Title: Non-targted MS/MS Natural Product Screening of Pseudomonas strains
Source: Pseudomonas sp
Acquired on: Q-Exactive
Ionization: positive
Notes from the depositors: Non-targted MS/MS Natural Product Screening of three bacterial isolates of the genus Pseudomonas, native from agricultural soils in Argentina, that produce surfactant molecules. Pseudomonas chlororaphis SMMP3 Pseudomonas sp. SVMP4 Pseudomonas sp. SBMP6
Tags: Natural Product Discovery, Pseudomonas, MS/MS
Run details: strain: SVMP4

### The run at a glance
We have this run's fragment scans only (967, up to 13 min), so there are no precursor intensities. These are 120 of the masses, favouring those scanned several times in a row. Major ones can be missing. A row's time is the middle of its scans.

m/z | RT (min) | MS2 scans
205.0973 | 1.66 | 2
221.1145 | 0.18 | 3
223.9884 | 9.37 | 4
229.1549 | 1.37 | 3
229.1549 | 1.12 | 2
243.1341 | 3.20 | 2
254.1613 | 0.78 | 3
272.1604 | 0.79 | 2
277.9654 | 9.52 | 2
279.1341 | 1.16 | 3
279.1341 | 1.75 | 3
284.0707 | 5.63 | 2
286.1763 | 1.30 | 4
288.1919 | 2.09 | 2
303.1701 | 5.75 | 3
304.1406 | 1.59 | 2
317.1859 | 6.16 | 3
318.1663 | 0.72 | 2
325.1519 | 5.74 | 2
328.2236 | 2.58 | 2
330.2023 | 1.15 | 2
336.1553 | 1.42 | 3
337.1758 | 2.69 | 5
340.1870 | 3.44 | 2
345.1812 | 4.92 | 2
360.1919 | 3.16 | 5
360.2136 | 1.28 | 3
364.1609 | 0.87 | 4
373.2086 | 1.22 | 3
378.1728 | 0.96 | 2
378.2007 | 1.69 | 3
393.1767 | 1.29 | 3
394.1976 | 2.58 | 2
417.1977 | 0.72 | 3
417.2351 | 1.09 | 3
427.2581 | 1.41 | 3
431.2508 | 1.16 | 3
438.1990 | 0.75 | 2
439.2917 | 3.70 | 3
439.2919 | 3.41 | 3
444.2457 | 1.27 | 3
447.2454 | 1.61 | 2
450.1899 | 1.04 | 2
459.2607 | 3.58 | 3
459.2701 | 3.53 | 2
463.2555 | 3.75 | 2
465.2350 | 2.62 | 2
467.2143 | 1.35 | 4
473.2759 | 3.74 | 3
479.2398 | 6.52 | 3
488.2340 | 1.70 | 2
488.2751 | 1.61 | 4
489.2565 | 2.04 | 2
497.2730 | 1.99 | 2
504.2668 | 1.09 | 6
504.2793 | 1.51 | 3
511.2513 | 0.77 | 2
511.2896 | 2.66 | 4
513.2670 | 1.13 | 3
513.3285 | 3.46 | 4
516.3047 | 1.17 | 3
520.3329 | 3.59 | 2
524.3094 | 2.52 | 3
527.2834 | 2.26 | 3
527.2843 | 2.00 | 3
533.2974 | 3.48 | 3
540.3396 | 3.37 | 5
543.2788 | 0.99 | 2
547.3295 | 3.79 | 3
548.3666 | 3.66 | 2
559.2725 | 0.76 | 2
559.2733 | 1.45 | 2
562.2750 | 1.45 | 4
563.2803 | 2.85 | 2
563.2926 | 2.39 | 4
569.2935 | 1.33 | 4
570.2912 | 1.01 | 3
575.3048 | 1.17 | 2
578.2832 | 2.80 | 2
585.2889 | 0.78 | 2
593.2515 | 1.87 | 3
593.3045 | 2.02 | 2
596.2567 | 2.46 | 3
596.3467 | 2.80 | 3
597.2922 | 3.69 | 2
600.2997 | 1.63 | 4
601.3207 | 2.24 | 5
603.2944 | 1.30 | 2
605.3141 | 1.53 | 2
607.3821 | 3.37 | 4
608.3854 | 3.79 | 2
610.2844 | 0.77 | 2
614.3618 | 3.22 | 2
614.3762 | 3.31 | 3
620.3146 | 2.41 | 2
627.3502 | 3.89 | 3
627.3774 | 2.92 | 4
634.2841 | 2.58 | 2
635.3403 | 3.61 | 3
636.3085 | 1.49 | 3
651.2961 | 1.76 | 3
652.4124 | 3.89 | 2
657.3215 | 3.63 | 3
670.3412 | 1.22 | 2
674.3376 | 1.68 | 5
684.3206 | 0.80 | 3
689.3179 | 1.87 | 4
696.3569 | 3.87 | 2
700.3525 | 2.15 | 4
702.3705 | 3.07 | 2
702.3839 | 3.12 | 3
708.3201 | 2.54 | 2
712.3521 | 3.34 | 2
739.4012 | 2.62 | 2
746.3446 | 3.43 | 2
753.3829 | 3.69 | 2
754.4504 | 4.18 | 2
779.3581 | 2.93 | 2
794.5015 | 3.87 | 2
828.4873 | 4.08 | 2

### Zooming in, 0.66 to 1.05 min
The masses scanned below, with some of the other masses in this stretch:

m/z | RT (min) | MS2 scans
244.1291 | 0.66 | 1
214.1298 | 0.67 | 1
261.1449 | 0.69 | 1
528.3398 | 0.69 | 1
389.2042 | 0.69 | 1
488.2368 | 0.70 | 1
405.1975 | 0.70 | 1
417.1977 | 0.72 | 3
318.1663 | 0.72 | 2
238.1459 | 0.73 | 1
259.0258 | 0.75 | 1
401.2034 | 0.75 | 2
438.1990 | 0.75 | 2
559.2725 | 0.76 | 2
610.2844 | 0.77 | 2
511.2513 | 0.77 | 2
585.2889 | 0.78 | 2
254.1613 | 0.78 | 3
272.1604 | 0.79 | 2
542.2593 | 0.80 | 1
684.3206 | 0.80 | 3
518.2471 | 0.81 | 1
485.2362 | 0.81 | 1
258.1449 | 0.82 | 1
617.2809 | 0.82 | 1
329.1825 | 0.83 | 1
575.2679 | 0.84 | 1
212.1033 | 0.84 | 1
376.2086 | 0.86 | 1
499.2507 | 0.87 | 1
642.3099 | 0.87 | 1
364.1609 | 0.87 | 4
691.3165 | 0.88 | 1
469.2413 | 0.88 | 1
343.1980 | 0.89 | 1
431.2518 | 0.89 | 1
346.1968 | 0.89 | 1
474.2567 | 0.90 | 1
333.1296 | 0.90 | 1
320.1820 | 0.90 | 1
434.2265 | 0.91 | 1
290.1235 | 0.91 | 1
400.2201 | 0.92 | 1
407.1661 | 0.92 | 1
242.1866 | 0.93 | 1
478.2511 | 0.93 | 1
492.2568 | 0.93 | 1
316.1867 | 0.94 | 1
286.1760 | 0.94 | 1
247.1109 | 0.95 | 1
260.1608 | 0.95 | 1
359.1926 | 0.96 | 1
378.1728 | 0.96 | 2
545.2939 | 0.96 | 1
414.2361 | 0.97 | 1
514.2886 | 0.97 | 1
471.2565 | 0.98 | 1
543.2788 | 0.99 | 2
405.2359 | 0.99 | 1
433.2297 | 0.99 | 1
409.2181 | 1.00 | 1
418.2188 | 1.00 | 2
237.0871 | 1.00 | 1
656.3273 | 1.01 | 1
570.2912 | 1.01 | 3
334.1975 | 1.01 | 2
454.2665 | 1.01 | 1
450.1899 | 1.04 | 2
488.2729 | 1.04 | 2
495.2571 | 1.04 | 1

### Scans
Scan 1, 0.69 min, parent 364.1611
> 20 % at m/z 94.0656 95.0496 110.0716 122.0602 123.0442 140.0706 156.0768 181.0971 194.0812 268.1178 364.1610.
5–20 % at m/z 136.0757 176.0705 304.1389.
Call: Small ions: 156.0768 C6H10N3O2+, 140.0706 C7H10NO2+, 136.0757 C8H10NO+, 123.0442 C7H7O2+, 122.0602 C7H8NO+, 110.0716 C5H8N3+, 95.0496 C6H7O+, 94.0656 C6H8N+. No formula scored well. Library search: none.

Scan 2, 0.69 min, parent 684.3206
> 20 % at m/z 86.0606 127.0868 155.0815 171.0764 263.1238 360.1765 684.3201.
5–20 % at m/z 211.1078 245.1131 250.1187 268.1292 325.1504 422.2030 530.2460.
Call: Small ions: 171.0764 C7H11N2O3+, 155.0815 C7H11N2O2+, 127.0868 C6H11N2O+, 86.0606 C4H8NO+. Tentative formulas, best first: C28H50N3O16+, score 0.37. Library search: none.

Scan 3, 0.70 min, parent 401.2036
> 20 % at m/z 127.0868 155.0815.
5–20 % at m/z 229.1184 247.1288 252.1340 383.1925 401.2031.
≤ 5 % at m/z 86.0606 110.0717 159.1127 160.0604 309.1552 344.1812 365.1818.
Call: C17H29N4O7+; most likely C17H28N4O7 as [M+H]+. No structure assigned. Likely class: Polypeptides.
Possible structures for C17H28N4O7 [M+H]+ (probability):
  NCC(=O)N1CCCC1C(=O)N1CCCC1C(=O)NCC(=O)OCC(O)CO (in silico) (12%)
  other (88%)
Fragment ions:
  401.2031: C17H29N4O7+ precursor
  383.1925: C17H27N4O6+ loss of H2O
  252.1340: C12H18N3O3+
  247.1288: C10H19N2O5+
  229.1184: C10H17N2O4+
  155.0815: C7H11N2O2+
  127.0868: C6H11N2O+

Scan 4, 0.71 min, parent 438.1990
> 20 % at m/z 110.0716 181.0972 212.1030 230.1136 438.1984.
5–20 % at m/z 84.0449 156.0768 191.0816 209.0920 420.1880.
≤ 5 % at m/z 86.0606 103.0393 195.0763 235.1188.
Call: Mass differences fit H2O to 420.1880. Small ions: 156.0768 C6H10N3O2+, 110.0716 C5H8N3+, 84.0449 C4H6NO+. Tentative formulas, best first: C19H28N5O7+, score 0.37. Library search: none.

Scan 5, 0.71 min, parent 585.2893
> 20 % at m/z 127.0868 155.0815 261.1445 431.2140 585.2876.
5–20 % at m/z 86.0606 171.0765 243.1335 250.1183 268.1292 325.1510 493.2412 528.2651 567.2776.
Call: Small ions: 171.0765 C7H11N2O3+, 155.0815 C7H11N2O2+, 127.0868 C6H11N2O+, 86.0606 C4H8NO+. Tentative formulas, best first: C28H42N4NaO8+, score 0.11. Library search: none.

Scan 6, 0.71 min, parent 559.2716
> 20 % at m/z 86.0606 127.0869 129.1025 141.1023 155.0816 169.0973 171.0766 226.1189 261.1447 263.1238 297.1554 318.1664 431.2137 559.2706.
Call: Best ion formula, uncertain: C23H39N6O10+.
Fragment ions:
  559.2706: C23H39N6O10+ precursor
  431.2137: C18H31N4O8+
  318.1664: C13H24N3O6+
  263.1238: C10H19N2O6+
  261.1447: C11H21N2O5+
  226.1189: C10H16N3O3+
  171.0766: C7H11N2O3+
  169.0973: C8H13N2O2+
  155.0816: C7H11N2O2+
  141.1023: C7H13N2O+
  129.1025: C6H13N2O+
  127.0869: C6H11N2O+
  86.0606: C4H8NO+

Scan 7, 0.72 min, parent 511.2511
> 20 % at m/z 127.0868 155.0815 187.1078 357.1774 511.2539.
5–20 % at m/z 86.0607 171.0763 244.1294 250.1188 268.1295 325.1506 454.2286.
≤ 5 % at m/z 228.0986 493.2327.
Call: Tentatively CC(NC(=O)C1CCCN1C(=O)CNC(=O)C1CC(O)CN1C(=O)C1CCCN1C(=O)CN)C(=O)O or a related isomer (C22H34N6O8, [M+H]+). Likely class: Polypeptides.
Fragment ions:
  511.2539: C22H35N6O8+ precursor
  357.1774: C15H25N4O6+
  325.1506: C14H21N4O5+
  268.1295: C12H18N3O4+
  250.1188: C12H16N3O3+
  244.1294: C10H18N3O4+
  187.1078: C8H15N2O3+
  171.0763: C7H11N2O3+
  155.0815: C7H11N2O2+
  127.0868: C6H11N2O+
  86.0607: C4H8NO+

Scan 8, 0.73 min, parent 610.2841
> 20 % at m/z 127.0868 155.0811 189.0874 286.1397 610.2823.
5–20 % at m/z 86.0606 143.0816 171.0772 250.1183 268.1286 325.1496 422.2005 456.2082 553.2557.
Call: Tentatively NCC(=O)N1CCCC1C(=O)N1CC(O)CC1C(=O)NCC(=O)N1CCCC1C(=O)N1CC(O)CC1C(=O)NCC(=O)O or a related isomer (C26H39N7O10, [M+H]+).
Fragment ions:
  610.2823: C26H40N7O10+ precursor
  456.2082: C19H30N5O8+
  422.2005: C14H28N7O8+
  325.1496: C13H25O9+
  286.1397: C12H20N3O5+
  250.1183: C12H16N3O3+
  189.0874: C7H13N2O4+
  171.0772: C7H11N2O3+
  155.0811: C7H11N2O2+
  143.0816: C6H11N2O2+
  127.0868: C6H11N2O+
  86.0606: C4H8NO+

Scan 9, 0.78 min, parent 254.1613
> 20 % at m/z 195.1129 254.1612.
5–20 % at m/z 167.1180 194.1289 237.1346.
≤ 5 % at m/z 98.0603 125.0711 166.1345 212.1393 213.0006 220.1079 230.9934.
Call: Tentatively Verpacamide A, NC(N)=NCCCC1NC(=O)C2CCCN2C1=O or a related isomer (C11H19N5O2, [M+H]+). Likely class: Carboxylic acids and derivatives.
Fragment ions:
  254.1612: C11H20N5O2+ precursor
  237.1346: C11H17N4O2+ loss of NH3
  195.1129: C10H15N2O2+ loss of CH5N3
  194.1289: C10H16N3O+ loss of CH4N2O
  167.1180: C9H15N2O+ loss of C2H5N3O

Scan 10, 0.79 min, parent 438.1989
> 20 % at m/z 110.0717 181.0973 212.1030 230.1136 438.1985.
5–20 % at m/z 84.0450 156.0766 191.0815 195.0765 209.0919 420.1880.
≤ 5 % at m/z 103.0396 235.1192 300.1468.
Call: Mass differences fit H2O to 420.1880. Small ions: 156.0766 C6H10N3O2+, 110.0717 C5H8N3+, 84.0450 C4H6NO+. Tentative formulas, best first: C19H28N5O7+, score 0.44. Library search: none.

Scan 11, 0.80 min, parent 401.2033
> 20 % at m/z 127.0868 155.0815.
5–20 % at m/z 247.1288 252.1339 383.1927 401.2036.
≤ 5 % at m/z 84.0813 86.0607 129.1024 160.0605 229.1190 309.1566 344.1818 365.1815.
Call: C17H29N4O7+; most likely C17H28N4O7 as [M+H]+. No structure assigned. Likely class: Polypeptides.
Possible structures for C17H28N4O7 [M+H]+ (probability):
  NCC(=O)N1CCCC1C(=O)N1CCCC1C(=O)NCC(=O)OCC(O)CO (in silico) (12%)
  other (88%)
Fragment ions:
  401.2036: C17H29N4O7+ precursor
  383.1927: C17H27N4O6+ loss of H2O
  252.1339: C12H18N3O3+
  247.1288: C10H19N2O5+
  229.1190: C10H17N2O4+
  155.0815: C7H11N2O2+
  127.0868: C6H11N2O+

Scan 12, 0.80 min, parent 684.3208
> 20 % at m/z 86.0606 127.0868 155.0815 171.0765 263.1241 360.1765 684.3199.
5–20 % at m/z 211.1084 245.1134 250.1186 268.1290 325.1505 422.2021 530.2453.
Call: Small ions: 171.0765 C7H11N2O3+, 155.0815 C7H11N2O2+, 127.0868 C6H11N2O+, 86.0606 C4H8NO+. Tentative formulas, best first: C28H50N3O16+, score 0.40. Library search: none.

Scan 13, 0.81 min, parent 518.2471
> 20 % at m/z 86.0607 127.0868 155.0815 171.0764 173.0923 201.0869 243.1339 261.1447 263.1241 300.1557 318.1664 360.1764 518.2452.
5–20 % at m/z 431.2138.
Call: Small ions: 173.0923 C7H13N2O3+, 171.0764 C7H11N2O3+, 155.0815 C7H11N2O2+, 127.0868 C6H11N2O+, 86.0607 C4H8NO+. No formula scored well. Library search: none.

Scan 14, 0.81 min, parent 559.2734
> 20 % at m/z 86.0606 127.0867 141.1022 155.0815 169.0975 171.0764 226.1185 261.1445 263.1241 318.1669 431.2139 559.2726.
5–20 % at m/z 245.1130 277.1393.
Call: Best ion formula, uncertain: C23H39N6O10+.
Fragment ions:
  559.2726: C23H39N6O10+ precursor
  431.2139: C18H31N4O8+
  318.1669: C13H24N3O6+
  277.1393: C11H21N2O6+
  263.1241: C10H19N2O6+
  261.1445: C11H21N2O5+
  245.1130: C10H17N2O5+
  226.1185: C10H16N3O3+
  171.0764: C7H11N2O3+
  169.0975: C8H13N2O2+
  155.0815: C7H11N2O2+
  141.1022: C7H13N2O+
  127.0867: C6H11N2O+
  86.0606: C4H8NO+

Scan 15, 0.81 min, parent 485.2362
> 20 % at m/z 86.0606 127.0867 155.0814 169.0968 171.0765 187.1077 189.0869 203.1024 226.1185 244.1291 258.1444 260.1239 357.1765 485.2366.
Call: C20H33N6O8+; most likely C20H32N6O8 as [M+H]+. No structure assigned. Likely class: Polypeptides.
Fragment ions:
  485.2366: C20H33N6O8+ precursor
  357.1765: C15H25N4O6+
  260.1239: C10H18N3O5+
  258.1444: C11H20N3O4+
  244.1291: C10H18N3O4+
  226.1185: C10H16N3O3+
  203.1024: C8H15N2O4+
  189.0869: C7H13N2O4+
  187.1077: C8H15N2O3+
  171.0765: C7H11N2O3+
  169.0968: C8H13N2O2+
  155.0814: C7H11N2O2+
  127.0867: C6H11N2O+
  86.0606: C4H8NO+

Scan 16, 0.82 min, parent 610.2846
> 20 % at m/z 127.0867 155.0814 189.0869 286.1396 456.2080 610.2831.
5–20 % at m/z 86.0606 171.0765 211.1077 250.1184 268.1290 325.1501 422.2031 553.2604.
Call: Tentatively NCC(=O)N1CCCC1C(=O)N1CC(O)CC1C(=O)NCC(=O)N1CCCC1C(=O)N1CC(O)CC1C(=O)NCC(=O)O or a related isomer (C26H39N7O10, [M+H]+).
Fragment ions:
  610.2831: C26H40N7O10+ precursor
  286.1396: C12H20N3O5+
  268.1290: C12H18N3O4+
  250.1184: C12H16N3O3+
  211.1077: C10H15N2O3+
  189.0869: C7H13N2O4+
  171.0765: C7H11N2O3+
  155.0814: C7H11N2O2+
  127.0867: C6H11N2O+
  86.0606: C4H8NO+

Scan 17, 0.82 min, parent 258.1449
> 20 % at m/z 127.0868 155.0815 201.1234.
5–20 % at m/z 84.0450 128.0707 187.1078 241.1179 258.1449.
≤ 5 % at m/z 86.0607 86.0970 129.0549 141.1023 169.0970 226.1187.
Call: The ion is C11H20N3O4+. Likely class: Polypeptides.
Fragment ions:
  258.1449: C11H20N3O4+ precursor
  241.1179: C11H17N2O4+ loss of NH3
  201.1234: C9H17N2O3+ loss of C2H3NO
  187.1078: C8H15N2O3+ loss of C3H5NO
  155.0815: C7H11N2O2+
  128.0707: C6H10NO2+
  127.0868: C6H11N2O+
  86.0970: C5H12N+
  84.0450: C4H6NO+

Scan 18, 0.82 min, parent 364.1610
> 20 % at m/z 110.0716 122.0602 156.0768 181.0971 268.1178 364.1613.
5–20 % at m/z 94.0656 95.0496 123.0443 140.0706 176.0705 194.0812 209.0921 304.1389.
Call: The ion is C15H26NO9+. This scan alone may not settle the call.

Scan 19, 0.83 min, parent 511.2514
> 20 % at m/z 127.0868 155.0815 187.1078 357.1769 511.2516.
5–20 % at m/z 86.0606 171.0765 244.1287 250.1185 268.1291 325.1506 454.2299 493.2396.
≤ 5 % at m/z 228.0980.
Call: Tentatively CC(NC(=O)C1CCCN1C(=O)CNC(=O)C1CC(O)CN1C(=O)C1CCCN1C(=O)CN)C(=O)O or a related isomer (C22H34N6O8, [M+H]+). Likely class: Polypeptides.
Fragment ions:
  511.2516: C22H35N6O8+ precursor
  493.2396: C22H33N6O7+ loss of H2O
  454.2299: C20H32N5O7+ loss of C2H3NO
  357.1769: C15H25N4O6+
  325.1506: C14H21N4O5+
  268.1291: C12H18N3O4+
  250.1185: C12H16N3O3+
  244.1287: C10H18N3O4+
  228.0980: C9H14N3O4+
  187.1078: C8H15N2O3+
  171.0765: C7H11N2O3+
  155.0815: C7H11N2O2+
  127.0868: C6H11N2O+
  86.0606: C4H8NO+

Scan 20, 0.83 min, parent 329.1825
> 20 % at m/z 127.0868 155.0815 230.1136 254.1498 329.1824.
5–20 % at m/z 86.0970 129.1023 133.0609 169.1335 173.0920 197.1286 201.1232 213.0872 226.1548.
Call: C14H25N4O5+; most likely C14H24N4O5 as [M+H]+. No structure assigned. Likely class: Polypeptides.
Possible structures for C14H24N4O5 [M+H]+ (probability):
  CC(C)C(NC(=O)C1CCCN1C(=O)CN)C(=O)NCC(=O)O (in silico) (19%)
  other (81%)
Fragment ions:
  329.1824: C14H25N4O5+ precursor
  254.1498: C12H20N3O3+ loss of C2H5NO2
  230.1136: C9H16N3O4+ loss of C5H9NO
  226.1548: C11H20N3O2+
  213.0872: C9H13N2O4+
  201.1232: C9H17N2O3+
  197.1286: C10H17N2O2+
  173.0920: C7H13N2O3+
  169.1335: C9H17N2O+
  155.0815: C7H11N2O2+
  133.0609: C4H9N2O3+
  129.1023: C6H13N2O+
  127.0868: C6H11N2O+
  86.0970: C5H12N+

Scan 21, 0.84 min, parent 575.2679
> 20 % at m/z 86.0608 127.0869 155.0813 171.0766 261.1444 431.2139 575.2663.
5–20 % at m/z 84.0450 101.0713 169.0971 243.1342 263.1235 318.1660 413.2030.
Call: Small ions: 171.0766 C7H11N2O3+, 169.0971 C8H13N2O2+, 155.0813 C7H11N2O2+, 127.0869 C6H11N2O+, 101.0713 C4H9N2O+, 84.0450 C4H6NO+. No formula scored well. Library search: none.

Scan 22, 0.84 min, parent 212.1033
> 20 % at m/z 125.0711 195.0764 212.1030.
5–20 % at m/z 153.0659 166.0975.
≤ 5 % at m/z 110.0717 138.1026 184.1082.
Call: The ion is C9H14N3O3+. Likely class: Carboxylic acids and derivatives.
Fragment ions:
  212.1030: C9H14N3O3+ precursor
  195.0764: C9H11N2O3+ loss of NH3
  184.1082: C8H14N3O2+ loss of CO
  166.0975: C8H12N3O+ loss of CH2O2
  153.0659: C7H9N2O2+ loss of C2H5NO
  125.0711: C6H9N2O+ loss of C3H5NO2

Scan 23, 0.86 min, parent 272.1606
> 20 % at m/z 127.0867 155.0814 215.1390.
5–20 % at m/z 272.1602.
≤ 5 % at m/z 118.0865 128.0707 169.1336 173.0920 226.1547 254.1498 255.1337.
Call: Tentatively Gly-Pro-Val, CC(C)C(NC(=O)C1CCCN1C(=O)CN)C(=O)O or a related isomer (C12H21N3O4, [M+H]+). Likely class: Polypeptides.
Fragment ions:
  272.1602: C12H22N3O4+ precursor
  255.1337: C12H19N2O4+ loss of NH3
  215.1390: C10H19N2O3+ loss of C2H3NO
  155.0814: C7H11N2O2+
  127.0867: C6H11N2O+

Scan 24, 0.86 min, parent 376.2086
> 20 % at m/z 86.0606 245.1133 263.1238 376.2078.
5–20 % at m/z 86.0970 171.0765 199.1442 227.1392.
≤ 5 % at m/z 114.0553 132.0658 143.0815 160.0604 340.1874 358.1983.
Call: C16H30N3O7+; most likely C16H29N3O7 as [M+H]+. No structure assigned. Likely class: Carboxylic acids and derivatives.
Fragment ions:
  376.2078: C16H30N3O7+ precursor
  263.1238: C10H19N2O6+
  245.1133: C10H17N2O5+
  227.1392: C11H19N2O3+
  199.1442: C10H19N2O2+
  171.0765: C7H11N2O3+
  86.0970: C5H12N+
  86.0606: C4H8NO+

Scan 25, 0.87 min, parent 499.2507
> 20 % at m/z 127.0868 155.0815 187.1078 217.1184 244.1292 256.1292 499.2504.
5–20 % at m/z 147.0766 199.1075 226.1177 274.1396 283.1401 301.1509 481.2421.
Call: Small ions: 155.0815 C7H11N2O2+, 147.0766 C5H11N2O3+, 127.0868 C6H11N2O+. Tentative formulas, best first: C21H35N6O8+, score 0.18. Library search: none.

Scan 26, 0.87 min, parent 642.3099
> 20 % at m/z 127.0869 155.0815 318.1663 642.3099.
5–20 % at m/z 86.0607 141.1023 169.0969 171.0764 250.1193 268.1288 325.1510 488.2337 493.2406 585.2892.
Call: Small ions: 171.0764 C7H11N2O3+, 169.0969 C8H13N2O2+, 155.0815 C7H11N2O2+, 141.1023 C7H13N2O+, 127.0869 C6H11N2O+. No formula scored well. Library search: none.

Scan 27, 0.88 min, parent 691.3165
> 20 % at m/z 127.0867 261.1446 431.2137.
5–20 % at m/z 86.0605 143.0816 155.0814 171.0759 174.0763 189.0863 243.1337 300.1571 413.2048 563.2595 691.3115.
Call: Small ions: 174.0763 C7H12NO4+, 155.0814 C7H11N2O2+, 143.0816 C6H11N2O2+, 127.0867 C6H11N2O+, 86.0605 C4H8NO+. No formula scored well. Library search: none.

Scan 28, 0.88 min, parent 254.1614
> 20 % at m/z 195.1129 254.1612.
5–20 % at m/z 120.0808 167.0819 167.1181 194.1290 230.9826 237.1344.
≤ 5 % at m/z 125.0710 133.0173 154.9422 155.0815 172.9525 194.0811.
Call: Tentatively Verpacamide A, NC(N)=NCCCC1NC(=O)C2CCCN2C1=O or a related isomer (C11H19N5O2, [M+H]+). Likely class: Carboxylic acids and derivatives.
Fragment ions:
  254.1612: C11H20N5O2+ precursor
  237.1344: C11H17N4O2+ loss of NH3
  195.1129: C10H15N2O2+ loss of CH5N3
  194.1290: C10H16N3O+ loss of CH4N2O
  167.1181: C9H15N2O+ loss of C2H5N3O
  167.0819: C8H11N2O2+ loss of C3H9N3
  120.0808: C8H10N+

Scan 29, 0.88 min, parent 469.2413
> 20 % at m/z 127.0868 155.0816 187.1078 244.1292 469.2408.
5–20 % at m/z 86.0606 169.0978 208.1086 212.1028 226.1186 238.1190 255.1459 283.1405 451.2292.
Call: Tentatively CC(NC(=O)C1CCCN1C(=O)CNC(=O)C(C)NC(=O)C1CCCN1C(=O)CN)C(=O)O or a related isomer (C20H32N6O7, [M+H]+). Likely class: Polypeptides.
Fragment ions:
  469.2408: C20H33N6O7+ precursor
  451.2292: C20H31N6O6+ loss of H2O
  283.1405: C12H19N4O4+
  255.1459: C11H19N4O3+
  244.1292: C10H18N3O4+
  238.1190: C11H16N3O3+
  226.1186: C10H16N3O3+
  212.1028: C9H14N3O3+
  208.1086: C10H14N3O2+
  187.1078: C8H15N2O3+
  169.0978: C8H13N2O2+
  155.0816: C7H11N2O2+
  127.0868: C6H11N2O+
  86.0606: C4H8NO+

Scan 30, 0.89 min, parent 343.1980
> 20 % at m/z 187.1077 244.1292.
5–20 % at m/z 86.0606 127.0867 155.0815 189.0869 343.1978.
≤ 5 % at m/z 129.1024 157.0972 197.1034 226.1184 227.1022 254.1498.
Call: C15H27N4O5+; most likely C15H26N4O5 as [M+H]+. No structure assigned. Likely class: Polypeptides.
Possible structures for C15H26N4O5 [M+H]+ (probability):
  CC(NC(=O)C1CCCN1C(=O)CNC(=O)C(N)C(C)C)C(=O)O (in silico) (22%)
  other (78%)
Fragment ions:
  343.1978: C15H27N4O5+ precursor
  244.1292: C10H18N3O4+ loss of C5H9NO
  189.0869: C7H13N2O4+
  187.1077: C8H15N2O3+
  155.0815: C7H11N2O2+
  127.0867: C6H11N2O+
  86.0606: C4H8NO+

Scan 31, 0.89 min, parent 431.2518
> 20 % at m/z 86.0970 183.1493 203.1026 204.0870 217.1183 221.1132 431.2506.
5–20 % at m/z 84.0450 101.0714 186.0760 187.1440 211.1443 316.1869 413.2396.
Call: Best ion formula, uncertain: C19H35N4O7+. This scan alone may not settle the call.
Fragment ions:
  431.2506: C19H35N4O7+ precursor
  413.2396: C19H33N4O6+ loss of H2O
  316.1869: C14H26N3O5+
  221.1132: C8H17N2O5+
  217.1183: C9H17N2O4+
  211.1443: C11H19N2O2+
  204.0870: C8H14NO5+
  203.1026: C8H15N2O4+
  187.1440: C9H19N2O2+
  186.0760: C8H12NO4+
  183.1493: C10H19N2O+
  101.0714: C4H9N2O+
  86.0970: C5H12N+
  84.0450: C4H6NO+

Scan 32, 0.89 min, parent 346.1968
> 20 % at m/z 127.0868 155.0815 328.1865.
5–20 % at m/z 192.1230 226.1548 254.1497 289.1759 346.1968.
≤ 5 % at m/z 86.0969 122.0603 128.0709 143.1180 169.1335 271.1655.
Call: Best ion formula, uncertain: C15H28N3O6+.
Fragment ions:
  346.1968: C15H28N3O6+ precursor
  328.1865: C15H26N3O5+ loss of H2O
  289.1759: C13H25N2O5+ loss of C2H3NO
  254.1497: C12H20N3O3+ loss of C3H8O3
  226.1548: C11H20N3O2+
  192.1230: C8H18NO4+
  155.0815: C7H11N2O2+
  127.0868: C6H11N2O+
  122.0603: C7H8NO+

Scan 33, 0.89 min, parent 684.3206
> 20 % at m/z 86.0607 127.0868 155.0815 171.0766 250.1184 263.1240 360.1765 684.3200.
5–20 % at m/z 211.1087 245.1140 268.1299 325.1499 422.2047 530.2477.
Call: Small ions: 171.0766 C7H11N2O3+, 155.0815 C7H11N2O2+, 127.0868 C6H11N2O+, 86.0607 C4H8NO+. No formula scored well. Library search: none.

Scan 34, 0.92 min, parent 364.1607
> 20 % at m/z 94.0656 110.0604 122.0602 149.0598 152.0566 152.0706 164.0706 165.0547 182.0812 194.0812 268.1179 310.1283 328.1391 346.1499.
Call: C15H26NO9+; most likely C15H25NO9 as [M+H]+. No structure assigned.
Fragment ions:
  346.1499: C15H24NO8+ loss of H2O
  328.1391: C15H22NO7+ loss of 2 H2O
  310.1283: C15H20NO6+ loss of 3 H2O
  268.1179: C13H18NO5+
  194.0812: C10H12NO3+
  182.0812: C9H12NO3+
  165.0547: C9H9O3+
  164.0706: C9H10NO2+
  152.0706: C8H10NO2+
  149.0598: C9H9O2+
  122.0602: C7H8NO+
  110.0604: C6H8NO+
  94.0656: C6H8N+

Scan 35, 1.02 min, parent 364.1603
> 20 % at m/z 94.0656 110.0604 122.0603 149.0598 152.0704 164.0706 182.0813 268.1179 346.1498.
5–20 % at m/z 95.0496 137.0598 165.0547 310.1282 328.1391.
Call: The ion is C15H26NO9+.
Fragment ions:
  346.1498: C15H24NO8+ loss of H2O
  328.1391: C15H22NO7+ loss of 2 H2O
  310.1282: C15H20NO6+ loss of 3 H2O
  268.1179: C13H18NO5+
  182.0813: C9H12NO3+
  165.0547: C9H9O3+
  164.0706: C9H10NO2+
  152.0704: C8H10NO2+
  149.0598: C9H9O2+
  137.0598: C8H9O2+
  122.0603: C7H8NO+
  110.0604: C6H8NO+
  95.0496: C6H7O+
  94.0656: C6H8N+

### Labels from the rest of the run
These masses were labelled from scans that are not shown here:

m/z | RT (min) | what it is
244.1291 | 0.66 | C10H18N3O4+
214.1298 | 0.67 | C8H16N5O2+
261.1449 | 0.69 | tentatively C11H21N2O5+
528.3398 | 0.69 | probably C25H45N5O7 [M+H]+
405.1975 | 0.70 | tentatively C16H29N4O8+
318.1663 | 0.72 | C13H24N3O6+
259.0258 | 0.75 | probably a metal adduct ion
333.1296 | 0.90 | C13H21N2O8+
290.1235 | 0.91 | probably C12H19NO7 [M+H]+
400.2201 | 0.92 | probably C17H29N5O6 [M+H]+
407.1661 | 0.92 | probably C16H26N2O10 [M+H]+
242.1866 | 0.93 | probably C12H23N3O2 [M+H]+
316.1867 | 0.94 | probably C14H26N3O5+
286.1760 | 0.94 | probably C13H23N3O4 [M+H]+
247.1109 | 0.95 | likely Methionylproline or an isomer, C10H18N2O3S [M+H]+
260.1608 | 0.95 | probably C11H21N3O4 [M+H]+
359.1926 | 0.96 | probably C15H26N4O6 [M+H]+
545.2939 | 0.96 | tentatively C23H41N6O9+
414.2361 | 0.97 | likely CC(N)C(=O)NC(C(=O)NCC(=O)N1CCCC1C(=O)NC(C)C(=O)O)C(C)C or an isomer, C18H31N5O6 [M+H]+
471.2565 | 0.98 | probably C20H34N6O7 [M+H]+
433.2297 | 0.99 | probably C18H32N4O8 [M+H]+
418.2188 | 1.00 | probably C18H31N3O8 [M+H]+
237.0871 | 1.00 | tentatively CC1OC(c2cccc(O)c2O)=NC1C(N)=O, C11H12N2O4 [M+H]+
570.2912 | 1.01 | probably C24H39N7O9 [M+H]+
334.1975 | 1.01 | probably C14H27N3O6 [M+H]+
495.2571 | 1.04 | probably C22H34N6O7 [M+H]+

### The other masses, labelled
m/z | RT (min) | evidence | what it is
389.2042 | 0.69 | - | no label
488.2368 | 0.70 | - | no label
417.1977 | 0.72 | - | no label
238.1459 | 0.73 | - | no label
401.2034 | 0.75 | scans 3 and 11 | probably C17H28N4O7 [M+H]+
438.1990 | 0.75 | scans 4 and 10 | no label
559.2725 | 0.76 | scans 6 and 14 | tentatively C23H39N6O10+
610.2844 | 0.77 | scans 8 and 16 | tentatively NCC(=O)N1CCCC1C(=O)N1CC(O)CC1C(=O)NCC(=O)N1CCCC1C(=O)N1CC(O)CC1C(=O)NCC(=O)O or an isomer, C26H39N7O10 [M+H]+
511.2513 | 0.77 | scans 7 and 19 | tentatively CC(NC(=O)C1CCCN1C(=O)CNC(=O)C1CC(O)CN1C(=O)C1CCCN1C(=O)CN)C(=O)O or an isomer, C22H34N6O8 [M+H]+
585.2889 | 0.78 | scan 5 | no label
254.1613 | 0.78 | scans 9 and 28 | tentatively Verpacamide A or an isomer, C11H19N5O2 [M+H]+
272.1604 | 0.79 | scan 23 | tentatively Gly-Pro-Val or an isomer, C12H21N3O4 [M+H]+
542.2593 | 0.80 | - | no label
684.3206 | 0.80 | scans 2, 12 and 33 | no label
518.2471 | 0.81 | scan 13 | no label
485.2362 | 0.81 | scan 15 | probably C20H32N6O8 [M+H]+
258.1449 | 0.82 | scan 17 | C11H20N3O4+
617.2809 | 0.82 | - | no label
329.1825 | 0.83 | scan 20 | probably C14H24N4O5 [M+H]+
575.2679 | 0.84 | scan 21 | no label
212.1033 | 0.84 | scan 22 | C9H14N3O3+
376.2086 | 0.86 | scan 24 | probably C16H29N3O7 [M+H]+
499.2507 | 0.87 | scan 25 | no label
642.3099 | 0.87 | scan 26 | no label
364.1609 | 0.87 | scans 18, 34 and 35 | probably C15H25NO9 [M+H]+
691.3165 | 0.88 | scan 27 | no label
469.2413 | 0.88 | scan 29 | tentatively CC(NC(=O)C1CCCN1C(=O)CNC(=O)C(C)NC(=O)C1CCCN1C(=O)CN)C(=O)O or an isomer, C20H32N6O7 [M+H]+
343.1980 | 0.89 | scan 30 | probably C15H26N4O5 [M+H]+
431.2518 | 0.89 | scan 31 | tentatively C19H35N4O7+
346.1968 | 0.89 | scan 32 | tentatively C15H28N3O6+
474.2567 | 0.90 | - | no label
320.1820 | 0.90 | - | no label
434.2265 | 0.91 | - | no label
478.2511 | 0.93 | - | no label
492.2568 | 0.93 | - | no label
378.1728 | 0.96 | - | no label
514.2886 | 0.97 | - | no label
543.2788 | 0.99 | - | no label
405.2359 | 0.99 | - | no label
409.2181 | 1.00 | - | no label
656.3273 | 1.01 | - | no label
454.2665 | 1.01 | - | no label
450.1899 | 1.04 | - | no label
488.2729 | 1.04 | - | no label